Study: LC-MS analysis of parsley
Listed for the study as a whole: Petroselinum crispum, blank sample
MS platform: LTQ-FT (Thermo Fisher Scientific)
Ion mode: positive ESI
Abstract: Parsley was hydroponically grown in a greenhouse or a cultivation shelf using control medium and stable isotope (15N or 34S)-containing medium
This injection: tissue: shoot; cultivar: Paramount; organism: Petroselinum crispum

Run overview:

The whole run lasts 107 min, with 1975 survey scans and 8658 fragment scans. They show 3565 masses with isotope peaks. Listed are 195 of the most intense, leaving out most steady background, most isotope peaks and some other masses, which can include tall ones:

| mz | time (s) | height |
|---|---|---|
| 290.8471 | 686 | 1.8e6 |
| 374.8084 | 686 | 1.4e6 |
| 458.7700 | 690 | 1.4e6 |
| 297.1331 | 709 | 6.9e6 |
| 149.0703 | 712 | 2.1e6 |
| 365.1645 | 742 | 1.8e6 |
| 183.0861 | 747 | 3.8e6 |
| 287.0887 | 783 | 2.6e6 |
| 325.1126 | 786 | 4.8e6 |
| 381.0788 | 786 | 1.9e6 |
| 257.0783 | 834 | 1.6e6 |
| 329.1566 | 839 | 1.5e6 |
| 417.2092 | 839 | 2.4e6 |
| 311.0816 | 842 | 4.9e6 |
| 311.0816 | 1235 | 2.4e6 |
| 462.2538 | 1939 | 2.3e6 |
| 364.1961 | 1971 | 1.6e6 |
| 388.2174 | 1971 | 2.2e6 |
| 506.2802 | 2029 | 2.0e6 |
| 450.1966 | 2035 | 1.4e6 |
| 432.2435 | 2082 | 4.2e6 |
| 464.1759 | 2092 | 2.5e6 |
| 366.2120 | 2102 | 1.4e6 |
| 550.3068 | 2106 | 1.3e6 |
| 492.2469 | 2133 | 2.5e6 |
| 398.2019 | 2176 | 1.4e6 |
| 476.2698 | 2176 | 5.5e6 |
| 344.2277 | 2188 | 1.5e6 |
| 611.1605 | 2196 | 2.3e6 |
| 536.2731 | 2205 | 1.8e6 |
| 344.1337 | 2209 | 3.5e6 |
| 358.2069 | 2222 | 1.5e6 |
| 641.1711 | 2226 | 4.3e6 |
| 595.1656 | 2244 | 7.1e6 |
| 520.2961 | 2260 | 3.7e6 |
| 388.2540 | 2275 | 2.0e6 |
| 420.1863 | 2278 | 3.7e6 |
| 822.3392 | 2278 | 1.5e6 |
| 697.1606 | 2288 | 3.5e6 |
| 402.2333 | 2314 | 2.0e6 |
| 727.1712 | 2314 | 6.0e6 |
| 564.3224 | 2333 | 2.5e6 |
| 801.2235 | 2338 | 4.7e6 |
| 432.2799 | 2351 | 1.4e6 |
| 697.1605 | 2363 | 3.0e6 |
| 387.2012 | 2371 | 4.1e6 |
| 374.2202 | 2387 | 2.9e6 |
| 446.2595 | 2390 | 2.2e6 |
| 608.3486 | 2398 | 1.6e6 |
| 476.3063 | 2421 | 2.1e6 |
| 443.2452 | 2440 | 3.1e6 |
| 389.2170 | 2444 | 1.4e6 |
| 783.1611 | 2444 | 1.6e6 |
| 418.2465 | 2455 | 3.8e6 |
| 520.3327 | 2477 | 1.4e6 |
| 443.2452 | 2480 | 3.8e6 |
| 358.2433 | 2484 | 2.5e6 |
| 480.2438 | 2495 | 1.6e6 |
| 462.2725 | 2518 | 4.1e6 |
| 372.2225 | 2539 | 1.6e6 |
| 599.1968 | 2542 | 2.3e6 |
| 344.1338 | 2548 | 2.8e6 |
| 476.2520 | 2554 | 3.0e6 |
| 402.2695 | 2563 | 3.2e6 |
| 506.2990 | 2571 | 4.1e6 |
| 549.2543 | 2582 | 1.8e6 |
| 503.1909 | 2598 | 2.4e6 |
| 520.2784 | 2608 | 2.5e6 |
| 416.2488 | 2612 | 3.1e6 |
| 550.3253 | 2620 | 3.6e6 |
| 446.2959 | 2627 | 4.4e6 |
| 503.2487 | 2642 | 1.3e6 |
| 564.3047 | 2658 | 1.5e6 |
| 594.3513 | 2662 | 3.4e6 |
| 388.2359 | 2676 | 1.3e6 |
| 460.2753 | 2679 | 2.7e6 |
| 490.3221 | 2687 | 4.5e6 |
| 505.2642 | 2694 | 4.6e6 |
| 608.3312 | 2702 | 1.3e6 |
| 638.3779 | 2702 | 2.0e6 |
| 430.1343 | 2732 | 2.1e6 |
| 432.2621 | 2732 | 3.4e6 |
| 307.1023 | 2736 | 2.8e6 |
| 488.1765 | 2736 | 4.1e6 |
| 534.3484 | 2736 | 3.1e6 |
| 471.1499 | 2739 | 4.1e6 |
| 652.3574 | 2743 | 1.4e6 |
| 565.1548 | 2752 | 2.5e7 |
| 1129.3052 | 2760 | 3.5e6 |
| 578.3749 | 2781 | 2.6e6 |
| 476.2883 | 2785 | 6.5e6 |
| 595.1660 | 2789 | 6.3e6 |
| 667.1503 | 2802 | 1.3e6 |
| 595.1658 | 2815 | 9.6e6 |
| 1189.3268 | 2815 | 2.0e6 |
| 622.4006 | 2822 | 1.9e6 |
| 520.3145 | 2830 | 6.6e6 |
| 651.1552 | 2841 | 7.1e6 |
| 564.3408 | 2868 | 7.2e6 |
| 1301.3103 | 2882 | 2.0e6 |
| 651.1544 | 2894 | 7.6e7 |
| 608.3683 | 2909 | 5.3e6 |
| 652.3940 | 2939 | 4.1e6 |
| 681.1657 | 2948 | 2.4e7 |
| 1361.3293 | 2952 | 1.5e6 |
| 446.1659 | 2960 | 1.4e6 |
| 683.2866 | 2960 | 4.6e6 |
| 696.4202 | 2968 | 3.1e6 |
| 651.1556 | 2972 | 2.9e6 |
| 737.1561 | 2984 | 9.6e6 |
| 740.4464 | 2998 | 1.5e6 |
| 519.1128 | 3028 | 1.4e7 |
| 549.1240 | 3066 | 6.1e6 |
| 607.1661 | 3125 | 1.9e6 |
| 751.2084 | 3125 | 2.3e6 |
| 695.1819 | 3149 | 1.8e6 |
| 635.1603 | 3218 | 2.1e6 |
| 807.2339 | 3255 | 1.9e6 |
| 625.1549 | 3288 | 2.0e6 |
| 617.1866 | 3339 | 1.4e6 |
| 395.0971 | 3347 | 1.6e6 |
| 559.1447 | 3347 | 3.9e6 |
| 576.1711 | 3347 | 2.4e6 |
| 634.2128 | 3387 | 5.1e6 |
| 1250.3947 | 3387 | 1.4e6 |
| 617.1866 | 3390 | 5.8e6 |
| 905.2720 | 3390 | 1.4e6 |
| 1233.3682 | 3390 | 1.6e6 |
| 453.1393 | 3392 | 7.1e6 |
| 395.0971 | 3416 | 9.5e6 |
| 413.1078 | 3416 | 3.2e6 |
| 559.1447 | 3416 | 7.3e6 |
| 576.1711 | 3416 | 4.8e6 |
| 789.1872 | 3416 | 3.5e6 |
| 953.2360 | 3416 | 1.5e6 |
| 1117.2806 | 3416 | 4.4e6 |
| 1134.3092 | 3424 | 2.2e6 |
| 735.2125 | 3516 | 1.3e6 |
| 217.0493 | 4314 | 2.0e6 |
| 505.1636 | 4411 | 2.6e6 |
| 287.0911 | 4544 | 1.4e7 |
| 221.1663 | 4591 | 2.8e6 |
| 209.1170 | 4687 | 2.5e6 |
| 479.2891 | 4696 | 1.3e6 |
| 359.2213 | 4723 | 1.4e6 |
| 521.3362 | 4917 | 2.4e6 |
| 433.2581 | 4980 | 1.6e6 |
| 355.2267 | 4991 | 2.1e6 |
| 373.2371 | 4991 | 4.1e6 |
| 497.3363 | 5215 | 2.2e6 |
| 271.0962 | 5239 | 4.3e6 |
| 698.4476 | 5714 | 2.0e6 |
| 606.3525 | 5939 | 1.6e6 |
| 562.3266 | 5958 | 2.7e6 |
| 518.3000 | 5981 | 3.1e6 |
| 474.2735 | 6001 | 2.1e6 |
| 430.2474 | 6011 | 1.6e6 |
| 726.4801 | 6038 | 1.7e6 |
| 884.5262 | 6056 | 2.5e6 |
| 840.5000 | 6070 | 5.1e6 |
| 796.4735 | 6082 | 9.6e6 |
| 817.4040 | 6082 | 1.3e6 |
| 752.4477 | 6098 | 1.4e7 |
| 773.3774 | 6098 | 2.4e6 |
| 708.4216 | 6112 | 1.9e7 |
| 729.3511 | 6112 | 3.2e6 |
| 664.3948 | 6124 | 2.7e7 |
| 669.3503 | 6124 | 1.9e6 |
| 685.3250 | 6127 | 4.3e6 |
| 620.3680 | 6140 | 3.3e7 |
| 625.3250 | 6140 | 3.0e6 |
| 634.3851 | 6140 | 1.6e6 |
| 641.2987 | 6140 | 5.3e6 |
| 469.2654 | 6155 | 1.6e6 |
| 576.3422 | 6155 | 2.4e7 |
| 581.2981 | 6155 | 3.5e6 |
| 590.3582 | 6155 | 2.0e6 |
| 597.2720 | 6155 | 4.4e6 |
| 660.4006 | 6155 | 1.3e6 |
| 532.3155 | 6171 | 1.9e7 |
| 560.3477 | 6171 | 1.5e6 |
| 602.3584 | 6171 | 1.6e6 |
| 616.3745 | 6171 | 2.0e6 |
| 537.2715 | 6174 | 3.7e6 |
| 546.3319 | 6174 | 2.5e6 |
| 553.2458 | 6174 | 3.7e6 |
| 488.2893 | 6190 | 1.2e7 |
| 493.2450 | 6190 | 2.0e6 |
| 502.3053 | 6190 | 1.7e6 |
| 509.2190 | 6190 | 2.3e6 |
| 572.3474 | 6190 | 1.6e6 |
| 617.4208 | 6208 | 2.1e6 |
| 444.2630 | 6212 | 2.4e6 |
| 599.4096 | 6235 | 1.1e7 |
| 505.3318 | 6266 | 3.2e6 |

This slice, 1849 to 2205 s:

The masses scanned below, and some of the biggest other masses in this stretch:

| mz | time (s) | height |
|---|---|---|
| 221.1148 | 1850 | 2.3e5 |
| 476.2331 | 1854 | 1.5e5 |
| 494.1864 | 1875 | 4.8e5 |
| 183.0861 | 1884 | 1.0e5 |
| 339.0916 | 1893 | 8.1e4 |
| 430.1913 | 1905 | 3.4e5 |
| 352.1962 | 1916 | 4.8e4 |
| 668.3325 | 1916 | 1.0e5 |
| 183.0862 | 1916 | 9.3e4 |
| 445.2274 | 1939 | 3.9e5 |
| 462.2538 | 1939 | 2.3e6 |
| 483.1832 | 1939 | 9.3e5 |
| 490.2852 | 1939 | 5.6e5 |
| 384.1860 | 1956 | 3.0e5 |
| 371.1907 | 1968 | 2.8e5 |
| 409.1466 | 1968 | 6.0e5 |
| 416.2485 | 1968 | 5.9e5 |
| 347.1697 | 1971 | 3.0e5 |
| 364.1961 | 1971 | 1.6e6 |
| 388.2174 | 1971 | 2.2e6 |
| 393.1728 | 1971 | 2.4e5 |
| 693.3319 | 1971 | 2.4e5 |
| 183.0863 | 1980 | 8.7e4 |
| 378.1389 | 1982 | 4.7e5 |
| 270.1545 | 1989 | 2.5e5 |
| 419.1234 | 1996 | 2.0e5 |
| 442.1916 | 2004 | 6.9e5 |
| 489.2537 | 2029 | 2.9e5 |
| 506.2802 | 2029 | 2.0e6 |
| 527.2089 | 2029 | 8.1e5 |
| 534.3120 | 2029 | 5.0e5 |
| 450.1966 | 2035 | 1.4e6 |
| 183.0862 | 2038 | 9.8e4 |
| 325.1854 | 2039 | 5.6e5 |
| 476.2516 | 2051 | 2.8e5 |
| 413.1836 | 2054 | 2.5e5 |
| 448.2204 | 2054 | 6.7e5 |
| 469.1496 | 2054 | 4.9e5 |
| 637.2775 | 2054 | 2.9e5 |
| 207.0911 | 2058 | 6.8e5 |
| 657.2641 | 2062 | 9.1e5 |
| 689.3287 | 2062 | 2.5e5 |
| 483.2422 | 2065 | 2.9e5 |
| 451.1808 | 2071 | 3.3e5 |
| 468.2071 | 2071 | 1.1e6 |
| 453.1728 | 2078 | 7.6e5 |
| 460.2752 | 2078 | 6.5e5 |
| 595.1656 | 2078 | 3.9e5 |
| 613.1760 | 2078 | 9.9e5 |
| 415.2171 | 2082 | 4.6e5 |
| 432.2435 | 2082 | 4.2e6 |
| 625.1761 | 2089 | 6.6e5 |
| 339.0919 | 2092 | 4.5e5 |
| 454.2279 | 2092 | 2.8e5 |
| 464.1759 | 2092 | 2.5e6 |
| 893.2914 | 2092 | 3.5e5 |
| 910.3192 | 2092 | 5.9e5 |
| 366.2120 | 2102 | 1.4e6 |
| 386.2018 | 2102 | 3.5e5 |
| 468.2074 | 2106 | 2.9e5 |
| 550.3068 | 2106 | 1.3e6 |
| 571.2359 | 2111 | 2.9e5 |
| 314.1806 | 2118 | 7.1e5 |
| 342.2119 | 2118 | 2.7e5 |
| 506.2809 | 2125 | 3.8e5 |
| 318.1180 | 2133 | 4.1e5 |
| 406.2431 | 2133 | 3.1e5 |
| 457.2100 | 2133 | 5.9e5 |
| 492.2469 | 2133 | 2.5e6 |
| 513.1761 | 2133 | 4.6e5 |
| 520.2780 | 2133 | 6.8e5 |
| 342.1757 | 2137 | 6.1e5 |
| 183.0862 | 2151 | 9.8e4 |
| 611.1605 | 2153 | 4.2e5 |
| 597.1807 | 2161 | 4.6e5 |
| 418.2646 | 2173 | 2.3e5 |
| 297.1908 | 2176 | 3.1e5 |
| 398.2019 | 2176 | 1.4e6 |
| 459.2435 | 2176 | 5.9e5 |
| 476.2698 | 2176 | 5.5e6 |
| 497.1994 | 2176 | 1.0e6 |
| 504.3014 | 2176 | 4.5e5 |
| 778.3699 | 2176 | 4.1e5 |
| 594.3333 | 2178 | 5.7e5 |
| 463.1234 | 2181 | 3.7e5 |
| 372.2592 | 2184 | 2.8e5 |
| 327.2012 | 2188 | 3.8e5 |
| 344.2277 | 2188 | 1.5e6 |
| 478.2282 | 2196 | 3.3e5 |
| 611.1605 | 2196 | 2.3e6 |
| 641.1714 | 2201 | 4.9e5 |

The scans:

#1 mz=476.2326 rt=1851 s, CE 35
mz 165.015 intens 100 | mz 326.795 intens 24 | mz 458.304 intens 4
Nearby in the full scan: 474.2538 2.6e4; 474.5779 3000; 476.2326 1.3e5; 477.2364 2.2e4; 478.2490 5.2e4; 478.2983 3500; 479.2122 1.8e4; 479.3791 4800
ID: Not annotated.

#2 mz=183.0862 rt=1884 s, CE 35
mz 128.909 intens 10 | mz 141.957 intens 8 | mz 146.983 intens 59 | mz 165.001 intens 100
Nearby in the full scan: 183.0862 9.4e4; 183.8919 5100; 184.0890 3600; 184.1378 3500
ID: Ion formula probably C6H15O6+. Much of the strong signal is not assigned to this ion.

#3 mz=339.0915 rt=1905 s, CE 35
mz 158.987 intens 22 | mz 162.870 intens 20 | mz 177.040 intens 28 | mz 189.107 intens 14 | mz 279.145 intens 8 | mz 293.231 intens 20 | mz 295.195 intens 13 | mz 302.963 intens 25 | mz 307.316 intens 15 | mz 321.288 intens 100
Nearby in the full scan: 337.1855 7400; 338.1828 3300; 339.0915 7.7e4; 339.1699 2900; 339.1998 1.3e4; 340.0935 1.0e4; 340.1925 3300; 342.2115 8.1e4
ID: Ion formula probably C12H19O11+. Much of the strong signal is not assigned to this ion.

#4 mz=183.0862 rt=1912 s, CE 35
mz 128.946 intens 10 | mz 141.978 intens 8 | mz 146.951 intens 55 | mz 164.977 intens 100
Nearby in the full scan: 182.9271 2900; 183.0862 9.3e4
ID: Ion formula probably C6H15O6+. Much of the strong signal is not assigned to this ion.

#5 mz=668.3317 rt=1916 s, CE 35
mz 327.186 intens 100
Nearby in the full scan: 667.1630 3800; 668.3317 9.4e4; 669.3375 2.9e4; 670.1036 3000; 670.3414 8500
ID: Candidate ion formulas, none certain: C30H56NO11P2+ 0.29.

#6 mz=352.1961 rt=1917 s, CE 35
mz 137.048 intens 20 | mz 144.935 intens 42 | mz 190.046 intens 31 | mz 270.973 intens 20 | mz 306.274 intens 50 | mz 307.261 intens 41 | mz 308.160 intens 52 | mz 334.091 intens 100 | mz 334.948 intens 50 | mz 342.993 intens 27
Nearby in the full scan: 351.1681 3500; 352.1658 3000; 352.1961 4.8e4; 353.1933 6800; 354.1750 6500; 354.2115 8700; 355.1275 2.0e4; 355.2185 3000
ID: No annotation.

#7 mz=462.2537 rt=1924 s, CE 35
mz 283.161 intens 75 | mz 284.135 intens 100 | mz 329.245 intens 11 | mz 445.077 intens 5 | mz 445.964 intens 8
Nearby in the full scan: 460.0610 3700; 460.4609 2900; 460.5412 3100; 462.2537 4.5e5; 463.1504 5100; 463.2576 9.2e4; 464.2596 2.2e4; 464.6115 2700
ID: No confident match or formula.

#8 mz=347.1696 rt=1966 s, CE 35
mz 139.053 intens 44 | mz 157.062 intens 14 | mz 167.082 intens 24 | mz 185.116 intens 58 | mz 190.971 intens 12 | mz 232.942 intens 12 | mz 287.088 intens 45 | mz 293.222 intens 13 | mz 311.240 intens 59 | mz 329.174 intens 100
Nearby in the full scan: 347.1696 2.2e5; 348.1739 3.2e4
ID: Precursor loses C6H10O5 to 185.116.

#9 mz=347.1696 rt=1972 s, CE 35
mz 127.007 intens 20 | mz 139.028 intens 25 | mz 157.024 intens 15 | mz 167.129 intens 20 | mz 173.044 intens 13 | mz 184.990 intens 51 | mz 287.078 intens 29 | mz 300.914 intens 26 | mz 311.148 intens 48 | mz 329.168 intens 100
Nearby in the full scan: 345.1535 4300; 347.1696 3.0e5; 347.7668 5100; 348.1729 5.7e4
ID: Precursor loses 2 H2O to 311.148.

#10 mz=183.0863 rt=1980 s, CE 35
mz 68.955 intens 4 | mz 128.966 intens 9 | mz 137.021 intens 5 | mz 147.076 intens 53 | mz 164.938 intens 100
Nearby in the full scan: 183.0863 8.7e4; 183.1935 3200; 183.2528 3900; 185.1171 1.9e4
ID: Ion formula probably C6H15O6+. Much of the strong signal is not assigned to this ion.

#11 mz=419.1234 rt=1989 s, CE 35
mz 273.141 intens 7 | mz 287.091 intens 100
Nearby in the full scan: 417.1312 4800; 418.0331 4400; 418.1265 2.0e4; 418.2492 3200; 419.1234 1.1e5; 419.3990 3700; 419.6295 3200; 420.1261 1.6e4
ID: Candidate ion formulas, none certain: C15H23N4O8S+ 0.20.

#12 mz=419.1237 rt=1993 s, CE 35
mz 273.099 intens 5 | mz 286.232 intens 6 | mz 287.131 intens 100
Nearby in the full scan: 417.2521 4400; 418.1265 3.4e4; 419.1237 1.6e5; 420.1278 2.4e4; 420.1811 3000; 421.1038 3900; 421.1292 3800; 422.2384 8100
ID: Candidate ion formulas, none certain: C23H19N2O6+ 0.47.

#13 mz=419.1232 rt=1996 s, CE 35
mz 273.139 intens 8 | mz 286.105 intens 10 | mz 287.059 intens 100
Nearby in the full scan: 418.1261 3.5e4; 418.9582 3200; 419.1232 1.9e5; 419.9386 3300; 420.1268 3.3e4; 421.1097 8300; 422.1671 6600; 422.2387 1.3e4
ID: Candidate ion formulas, none certain: C15H23N4O8S+ 0.10.

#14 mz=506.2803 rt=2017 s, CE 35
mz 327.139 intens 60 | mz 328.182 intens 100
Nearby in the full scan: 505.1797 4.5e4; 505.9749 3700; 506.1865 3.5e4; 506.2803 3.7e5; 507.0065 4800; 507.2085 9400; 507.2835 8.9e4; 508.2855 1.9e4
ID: Candidate ion formulas, none certain: C33H36N3O2+ 0.35.

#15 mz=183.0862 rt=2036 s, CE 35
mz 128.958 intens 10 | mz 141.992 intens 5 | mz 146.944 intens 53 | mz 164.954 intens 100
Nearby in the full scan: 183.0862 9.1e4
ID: Ion formula probably C6H15O6+. Much of the strong signal is not assigned to this ion.

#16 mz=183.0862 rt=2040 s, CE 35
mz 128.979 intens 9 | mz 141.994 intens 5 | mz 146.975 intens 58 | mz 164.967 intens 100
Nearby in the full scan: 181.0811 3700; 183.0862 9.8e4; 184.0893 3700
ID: Ion formula probably C6H15O6+. Much of the strong signal is not assigned to this ion.

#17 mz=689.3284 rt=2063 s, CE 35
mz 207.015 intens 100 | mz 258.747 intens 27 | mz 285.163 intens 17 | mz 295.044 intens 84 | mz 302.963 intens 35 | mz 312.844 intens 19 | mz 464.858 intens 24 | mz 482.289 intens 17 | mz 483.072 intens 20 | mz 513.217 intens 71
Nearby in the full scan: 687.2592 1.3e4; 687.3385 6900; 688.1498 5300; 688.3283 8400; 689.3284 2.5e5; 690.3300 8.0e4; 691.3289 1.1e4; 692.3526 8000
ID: Candidate ion formulas, none certain: C36H53N2O7S2+ 0.10.

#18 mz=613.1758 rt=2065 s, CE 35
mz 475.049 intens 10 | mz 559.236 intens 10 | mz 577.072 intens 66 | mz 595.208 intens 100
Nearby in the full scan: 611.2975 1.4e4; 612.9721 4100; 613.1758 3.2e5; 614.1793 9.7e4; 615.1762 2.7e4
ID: Ion formula probably C27H33O16+. Another ion of the same compound would help confirm this. Much of the strong signal is not assigned to this ion.

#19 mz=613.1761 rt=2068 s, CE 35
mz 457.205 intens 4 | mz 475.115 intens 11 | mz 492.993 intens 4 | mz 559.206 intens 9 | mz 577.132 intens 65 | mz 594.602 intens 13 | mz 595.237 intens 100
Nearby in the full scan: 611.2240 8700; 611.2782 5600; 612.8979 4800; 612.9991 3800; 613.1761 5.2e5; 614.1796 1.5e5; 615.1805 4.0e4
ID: Ion formula probably C27H33O16+. Another ion of the same compound would help confirm this. Much of the strong signal is not assigned to this ion.

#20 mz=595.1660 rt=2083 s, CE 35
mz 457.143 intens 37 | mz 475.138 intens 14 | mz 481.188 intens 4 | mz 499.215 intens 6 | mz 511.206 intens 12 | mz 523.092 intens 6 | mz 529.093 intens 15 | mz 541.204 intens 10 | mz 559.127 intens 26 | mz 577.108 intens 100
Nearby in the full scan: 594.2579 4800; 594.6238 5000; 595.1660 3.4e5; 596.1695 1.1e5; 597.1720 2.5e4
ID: Ion formula probably C27H31O15+. This scan alone may not settle the call. Much of the strong signal is not assigned to this ion.

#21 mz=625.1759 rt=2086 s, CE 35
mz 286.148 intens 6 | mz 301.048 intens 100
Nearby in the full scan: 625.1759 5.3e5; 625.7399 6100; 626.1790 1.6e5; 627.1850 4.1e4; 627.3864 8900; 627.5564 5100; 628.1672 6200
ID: Tentatively Peonidin-3,5-O-di-beta-glucoside, COc1cc(-c2[o+]c3cc(O)cc(OC4OC(CO)C(O)C(O)C4O)c3cc2OC2OC(CO)C(O)C(O)C2O)ccc1O or a related isomer (C28H33O16, [M]+). This scan alone may not settle the call.
Candidates for C28H33O16 [M]+, with the chance of each: Peonidin-3,5-O-di-beta-glucoside, COc1cc(-c2[o+]c3cc(O)cc(OC4OC(CO)C(O)C(O)C4O)c3cc2OC2OC(CO)C(O)C(O)C2O)ccc1O 15%; COc1cc(-c2[o+]c3cc(O)cc(O)c3cc2OC2OC(CO)C(O)C(O)C2OC2OC(CO)C(O)C(O)C2O)ccc1O 4%; COc1cc(-c2[o+]c3cc(O)cc(O)c3cc2OC2OC(COC3OC(CO)C(O)C(O)C3O)C(O)C(O)C2O)ccc1O 4%; COc1cc(-c2[o+]c3cc(O)cc(O)c3cc2OC2OC(CO)C(OC3OC(CO)C(O)C(O)C3O)C(O)C2O)ccc1O 3%; not listed 74%

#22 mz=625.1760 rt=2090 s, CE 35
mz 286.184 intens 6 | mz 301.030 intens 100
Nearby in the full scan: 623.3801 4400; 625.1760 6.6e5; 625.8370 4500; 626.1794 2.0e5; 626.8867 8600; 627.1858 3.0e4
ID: Ion formula C28H33O16+; adduct and structure open. This scan alone may not settle the call.

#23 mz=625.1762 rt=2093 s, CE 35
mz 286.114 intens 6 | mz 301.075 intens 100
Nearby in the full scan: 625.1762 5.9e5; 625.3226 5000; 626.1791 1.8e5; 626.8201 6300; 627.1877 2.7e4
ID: Ion formula C28H33O16+; adduct and structure open.

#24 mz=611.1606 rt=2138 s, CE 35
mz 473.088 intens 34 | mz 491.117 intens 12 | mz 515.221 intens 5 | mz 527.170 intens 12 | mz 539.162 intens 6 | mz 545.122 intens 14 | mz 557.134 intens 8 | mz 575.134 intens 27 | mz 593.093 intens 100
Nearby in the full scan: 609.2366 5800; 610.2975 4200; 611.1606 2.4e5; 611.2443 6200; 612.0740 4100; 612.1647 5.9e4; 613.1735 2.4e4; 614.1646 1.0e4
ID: Ion formula probably C27H31O16+. This scan alone may not settle the call. Much of the strong signal is not assigned to this ion.

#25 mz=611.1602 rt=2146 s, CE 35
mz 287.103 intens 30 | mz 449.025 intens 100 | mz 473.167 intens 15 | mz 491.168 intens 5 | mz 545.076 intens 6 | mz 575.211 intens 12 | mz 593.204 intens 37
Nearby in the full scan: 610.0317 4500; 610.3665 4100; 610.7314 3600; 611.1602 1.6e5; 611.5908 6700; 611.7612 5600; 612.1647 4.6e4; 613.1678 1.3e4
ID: Ion formula probably C27H31O16+. This scan alone may not settle the call. Much of the strong signal is not assigned to this ion.

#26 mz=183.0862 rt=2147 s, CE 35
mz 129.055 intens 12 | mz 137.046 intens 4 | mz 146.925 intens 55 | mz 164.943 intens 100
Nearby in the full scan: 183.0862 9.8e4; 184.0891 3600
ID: Ion formula probably C6H15O6+. Much of the strong signal is not assigned to this ion.

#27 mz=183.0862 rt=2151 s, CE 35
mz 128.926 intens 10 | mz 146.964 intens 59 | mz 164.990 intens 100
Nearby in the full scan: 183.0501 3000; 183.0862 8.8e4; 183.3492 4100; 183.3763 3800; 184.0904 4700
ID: Ion formula probably C6H15O6+. This scan alone may not settle the call. Much of the strong signal is not assigned to this ion.

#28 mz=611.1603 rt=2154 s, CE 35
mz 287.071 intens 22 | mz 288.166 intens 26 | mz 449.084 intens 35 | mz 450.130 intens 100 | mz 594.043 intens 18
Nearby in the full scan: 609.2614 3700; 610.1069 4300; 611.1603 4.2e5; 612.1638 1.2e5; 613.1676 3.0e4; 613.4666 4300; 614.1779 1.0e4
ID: Ion formula C27H31O16+; adduct and structure open. This scan alone may not settle the call.
Fragment ions: 287.071 C19H11O3+; 450.130 C25H22O8+•

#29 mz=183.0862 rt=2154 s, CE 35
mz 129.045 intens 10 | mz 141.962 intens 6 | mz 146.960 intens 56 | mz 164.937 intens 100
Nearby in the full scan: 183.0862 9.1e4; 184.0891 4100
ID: Ion formula probably C6H15O6+. This scan alone may not settle the call. Much of the strong signal is not assigned to this ion.

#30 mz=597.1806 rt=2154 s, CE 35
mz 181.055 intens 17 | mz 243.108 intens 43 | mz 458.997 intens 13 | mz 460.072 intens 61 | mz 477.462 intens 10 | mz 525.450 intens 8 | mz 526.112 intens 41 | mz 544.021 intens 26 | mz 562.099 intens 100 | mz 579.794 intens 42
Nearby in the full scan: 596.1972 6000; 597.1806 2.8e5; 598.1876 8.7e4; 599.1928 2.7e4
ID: Ion formula probably C27H33O15+. Much of the strong signal is not assigned to this ion.

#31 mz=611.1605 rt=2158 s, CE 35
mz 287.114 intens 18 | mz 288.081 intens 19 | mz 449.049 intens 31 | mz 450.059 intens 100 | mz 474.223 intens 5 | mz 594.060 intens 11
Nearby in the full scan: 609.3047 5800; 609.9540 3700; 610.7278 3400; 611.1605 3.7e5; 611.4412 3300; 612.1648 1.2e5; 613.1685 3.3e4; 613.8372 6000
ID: Ion formula probably C27H31O16+. This scan alone may not settle the call. Much of the strong signal is not assigned to this ion.

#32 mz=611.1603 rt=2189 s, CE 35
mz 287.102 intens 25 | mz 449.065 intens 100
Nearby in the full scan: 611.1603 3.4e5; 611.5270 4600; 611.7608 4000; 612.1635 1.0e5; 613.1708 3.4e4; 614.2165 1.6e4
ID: Ion formula C27H31O16+; adduct and structure open. This scan alone may not settle the call. Much of the strong signal is not assigned to this ion.

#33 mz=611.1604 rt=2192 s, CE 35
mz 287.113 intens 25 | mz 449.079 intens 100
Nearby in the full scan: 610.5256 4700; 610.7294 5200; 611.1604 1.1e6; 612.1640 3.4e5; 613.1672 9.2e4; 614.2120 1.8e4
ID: Ion formula C27H31O16+; adduct and structure open. This scan alone may not settle the call. Much of the strong signal is not assigned to this ion.

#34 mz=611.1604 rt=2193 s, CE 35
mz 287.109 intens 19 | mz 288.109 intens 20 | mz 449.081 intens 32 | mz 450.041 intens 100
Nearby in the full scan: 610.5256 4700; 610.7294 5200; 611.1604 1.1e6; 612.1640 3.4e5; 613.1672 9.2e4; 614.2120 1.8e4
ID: Ion formula C27H31O16+; adduct and structure open. This scan alone may not settle the call.
Fragment ions: 450.041 C19H14O13+•

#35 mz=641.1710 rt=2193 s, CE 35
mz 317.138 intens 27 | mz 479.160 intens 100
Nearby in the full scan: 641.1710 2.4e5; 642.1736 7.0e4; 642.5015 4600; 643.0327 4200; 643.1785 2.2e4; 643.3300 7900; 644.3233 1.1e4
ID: Ion formula probably C28H33O17+. This scan alone may not settle the call.

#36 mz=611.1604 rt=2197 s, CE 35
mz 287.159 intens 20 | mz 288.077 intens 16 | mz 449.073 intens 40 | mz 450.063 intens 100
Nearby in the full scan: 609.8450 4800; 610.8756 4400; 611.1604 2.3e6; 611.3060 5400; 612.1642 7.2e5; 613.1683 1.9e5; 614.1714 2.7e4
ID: Ion formula C27H31O16+; adduct and structure open. This scan alone may not settle the call.
Fragment ions: 288.077 C19H12O3+•; 449.073 C20H17O12+; 450.063 C16H18O15+•

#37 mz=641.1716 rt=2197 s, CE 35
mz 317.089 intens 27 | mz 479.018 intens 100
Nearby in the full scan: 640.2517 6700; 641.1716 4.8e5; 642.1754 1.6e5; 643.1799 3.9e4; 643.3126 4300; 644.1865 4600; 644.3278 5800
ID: Ion formula probably C28H33O17+. This scan alone may not settle the call. Much of the strong signal is not assigned to this ion.

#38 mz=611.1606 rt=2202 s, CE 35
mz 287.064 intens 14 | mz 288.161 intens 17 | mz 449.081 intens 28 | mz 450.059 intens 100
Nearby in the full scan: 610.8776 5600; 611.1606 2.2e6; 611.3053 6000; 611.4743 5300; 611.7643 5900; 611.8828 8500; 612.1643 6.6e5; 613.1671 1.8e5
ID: Ion formula C27H31O16+; adduct and structure open. This scan alone may not settle the call. Much of the strong signal is not assigned to this ion.

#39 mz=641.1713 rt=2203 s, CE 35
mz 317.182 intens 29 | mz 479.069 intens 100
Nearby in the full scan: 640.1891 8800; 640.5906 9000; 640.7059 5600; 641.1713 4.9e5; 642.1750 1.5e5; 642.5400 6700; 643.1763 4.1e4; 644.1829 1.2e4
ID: Ion formula probably C28H33O17+. This scan alone may not settle the call.

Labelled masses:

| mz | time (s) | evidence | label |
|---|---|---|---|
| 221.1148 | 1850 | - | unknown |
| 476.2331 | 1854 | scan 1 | unknown |
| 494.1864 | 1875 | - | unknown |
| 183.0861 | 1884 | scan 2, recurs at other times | tentatively C6H15O6+ (the spectrum may be mixed) (perhaps background, or a peak's tail) |
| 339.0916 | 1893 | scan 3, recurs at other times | tentatively C12H19O11+ (the spectrum may be mixed) (perhaps background, or a peak's tail) |
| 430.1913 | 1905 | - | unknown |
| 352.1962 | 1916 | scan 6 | unknown |
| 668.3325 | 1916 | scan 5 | unknown |
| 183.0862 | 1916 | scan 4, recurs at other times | tentatively C6H15O6+ (the spectrum may be mixed) (perhaps background, or a peak's tail) |
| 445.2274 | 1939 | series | likely an ethoxylated polymer, in a series with steps of C2H4O |
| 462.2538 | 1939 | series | likely an ethoxylated polymer, in a series with steps of C2H4O |
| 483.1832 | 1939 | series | likely an ethoxylated polymer, in a series with steps of C2H4O |
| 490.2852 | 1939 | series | likely an ethoxylated polymer, in a series with steps of C2H4O |
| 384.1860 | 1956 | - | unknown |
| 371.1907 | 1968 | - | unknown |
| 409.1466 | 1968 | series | likely an ethoxylated polymer, in a series with steps of C2H4O |
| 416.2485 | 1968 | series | likely an ethoxylated polymer, in a series with steps of C2H4O |
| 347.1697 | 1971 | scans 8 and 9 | unknown |
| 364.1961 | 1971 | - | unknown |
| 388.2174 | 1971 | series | likely an ethoxylated polymer, in a series with steps of C2H4O |
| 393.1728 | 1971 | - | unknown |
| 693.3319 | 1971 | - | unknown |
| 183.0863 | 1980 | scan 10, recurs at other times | tentatively C6H15O6+ (the spectrum may be mixed) (perhaps background, or a peak's tail) |
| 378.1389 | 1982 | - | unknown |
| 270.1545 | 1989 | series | likely an ethoxylated polymer, in a series with steps of C2H4O |
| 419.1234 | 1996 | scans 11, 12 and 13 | unknown |
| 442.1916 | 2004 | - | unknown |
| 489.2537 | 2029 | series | likely an ethoxylated polymer, in a series with steps of C2H4O |
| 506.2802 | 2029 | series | likely an ethoxylated polymer, in a series with steps of C2H4O |
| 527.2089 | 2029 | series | likely an ethoxylated polymer, in a series with steps of C2H4O |
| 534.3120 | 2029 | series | likely an ethoxylated polymer, in a series with steps of C2H4O |
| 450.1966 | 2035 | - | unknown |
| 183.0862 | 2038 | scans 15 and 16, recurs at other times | tentatively C6H15O6+ (the spectrum may be mixed) (perhaps background, or a peak's tail) |
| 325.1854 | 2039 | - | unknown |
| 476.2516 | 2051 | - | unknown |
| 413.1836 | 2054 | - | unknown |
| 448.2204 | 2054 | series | likely an ethoxylated polymer, in a series with steps of C2H4O |
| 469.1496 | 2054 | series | likely an ethoxylated polymer, in a series with steps of C2H4O |
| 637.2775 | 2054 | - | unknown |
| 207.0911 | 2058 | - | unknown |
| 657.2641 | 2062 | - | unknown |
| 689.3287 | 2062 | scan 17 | unknown |
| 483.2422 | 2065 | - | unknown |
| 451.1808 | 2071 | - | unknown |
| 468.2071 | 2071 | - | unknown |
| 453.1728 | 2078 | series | likely an ethoxylated polymer, in a series with steps of C2H4O |
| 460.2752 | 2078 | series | likely an ethoxylated polymer, in a series with steps of C2H4O |
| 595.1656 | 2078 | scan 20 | tentatively C27H31O15+ (the spectrum may be mixed) |
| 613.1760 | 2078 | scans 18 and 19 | tentatively C27H33O16+ (the spectrum may be mixed) |
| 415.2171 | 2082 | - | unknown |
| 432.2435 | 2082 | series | likely an ethoxylated polymer, in a series with steps of C2H4O |
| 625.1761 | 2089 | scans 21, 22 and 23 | tentatively Peonidin-3,5-O-di-beta-glucoside or an isomer, C28H33O16 [M]+ |
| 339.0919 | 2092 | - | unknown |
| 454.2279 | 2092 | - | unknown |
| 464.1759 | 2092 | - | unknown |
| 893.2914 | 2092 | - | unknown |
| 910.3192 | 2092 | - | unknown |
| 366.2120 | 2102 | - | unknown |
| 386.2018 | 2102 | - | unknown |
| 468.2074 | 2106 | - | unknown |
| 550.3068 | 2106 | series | likely an ethoxylated polymer, in a series with steps of C2H4O |
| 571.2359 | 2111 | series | likely an ethoxylated polymer, in a series with steps of C2H4O |
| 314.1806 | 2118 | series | likely an ethoxylated polymer, in a series with steps of C2H4O |
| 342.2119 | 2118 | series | likely an ethoxylated polymer, in a series with steps of C2H4O |
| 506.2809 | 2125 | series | likely an ethoxylated polymer, in a series with steps of C2H4O |
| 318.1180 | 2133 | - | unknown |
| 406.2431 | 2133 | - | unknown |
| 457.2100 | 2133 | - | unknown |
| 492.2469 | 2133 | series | likely an ethoxylated polymer, in a series with steps of C2H4O |
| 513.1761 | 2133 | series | likely an ethoxylated polymer, in a series with steps of C2H4O |
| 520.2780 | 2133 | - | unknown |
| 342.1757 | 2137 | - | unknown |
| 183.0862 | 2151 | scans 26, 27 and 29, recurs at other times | tentatively C6H15O6+ (the spectrum may be mixed) (perhaps background, or a peak's tail) |
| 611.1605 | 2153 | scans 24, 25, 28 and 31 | tentatively C27H31O16+ (the spectrum may be mixed) |
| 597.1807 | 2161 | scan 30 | tentatively C27H33O15+ (the spectrum may be mixed) |
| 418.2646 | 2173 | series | likely an ethoxylated polymer, in a series with steps of C2H4O |
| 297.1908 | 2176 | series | likely an ethoxylated polymer, in a series with steps of C2H4O |
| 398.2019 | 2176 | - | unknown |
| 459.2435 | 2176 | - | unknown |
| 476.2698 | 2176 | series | likely an ethoxylated polymer, in a series with steps of C2H4O |
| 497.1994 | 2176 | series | likely an ethoxylated polymer, in a series with steps of C2H4O |
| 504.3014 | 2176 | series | likely an ethoxylated polymer, in a series with steps of C2H4O |
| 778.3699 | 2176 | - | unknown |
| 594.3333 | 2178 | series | likely an ethoxylated polymer, in a series with steps of C2H4O |
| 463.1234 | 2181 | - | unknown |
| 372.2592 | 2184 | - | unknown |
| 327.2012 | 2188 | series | likely an ethoxylated polymer, in a series with steps of C2H4O |
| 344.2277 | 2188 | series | likely an ethoxylated polymer, in a series with steps of C2H4O |
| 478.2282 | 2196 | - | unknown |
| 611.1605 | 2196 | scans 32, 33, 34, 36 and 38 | probably C27H31O16+ (the spectrum may be mixed) |
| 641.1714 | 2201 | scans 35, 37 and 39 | tentatively C28H33O17+ |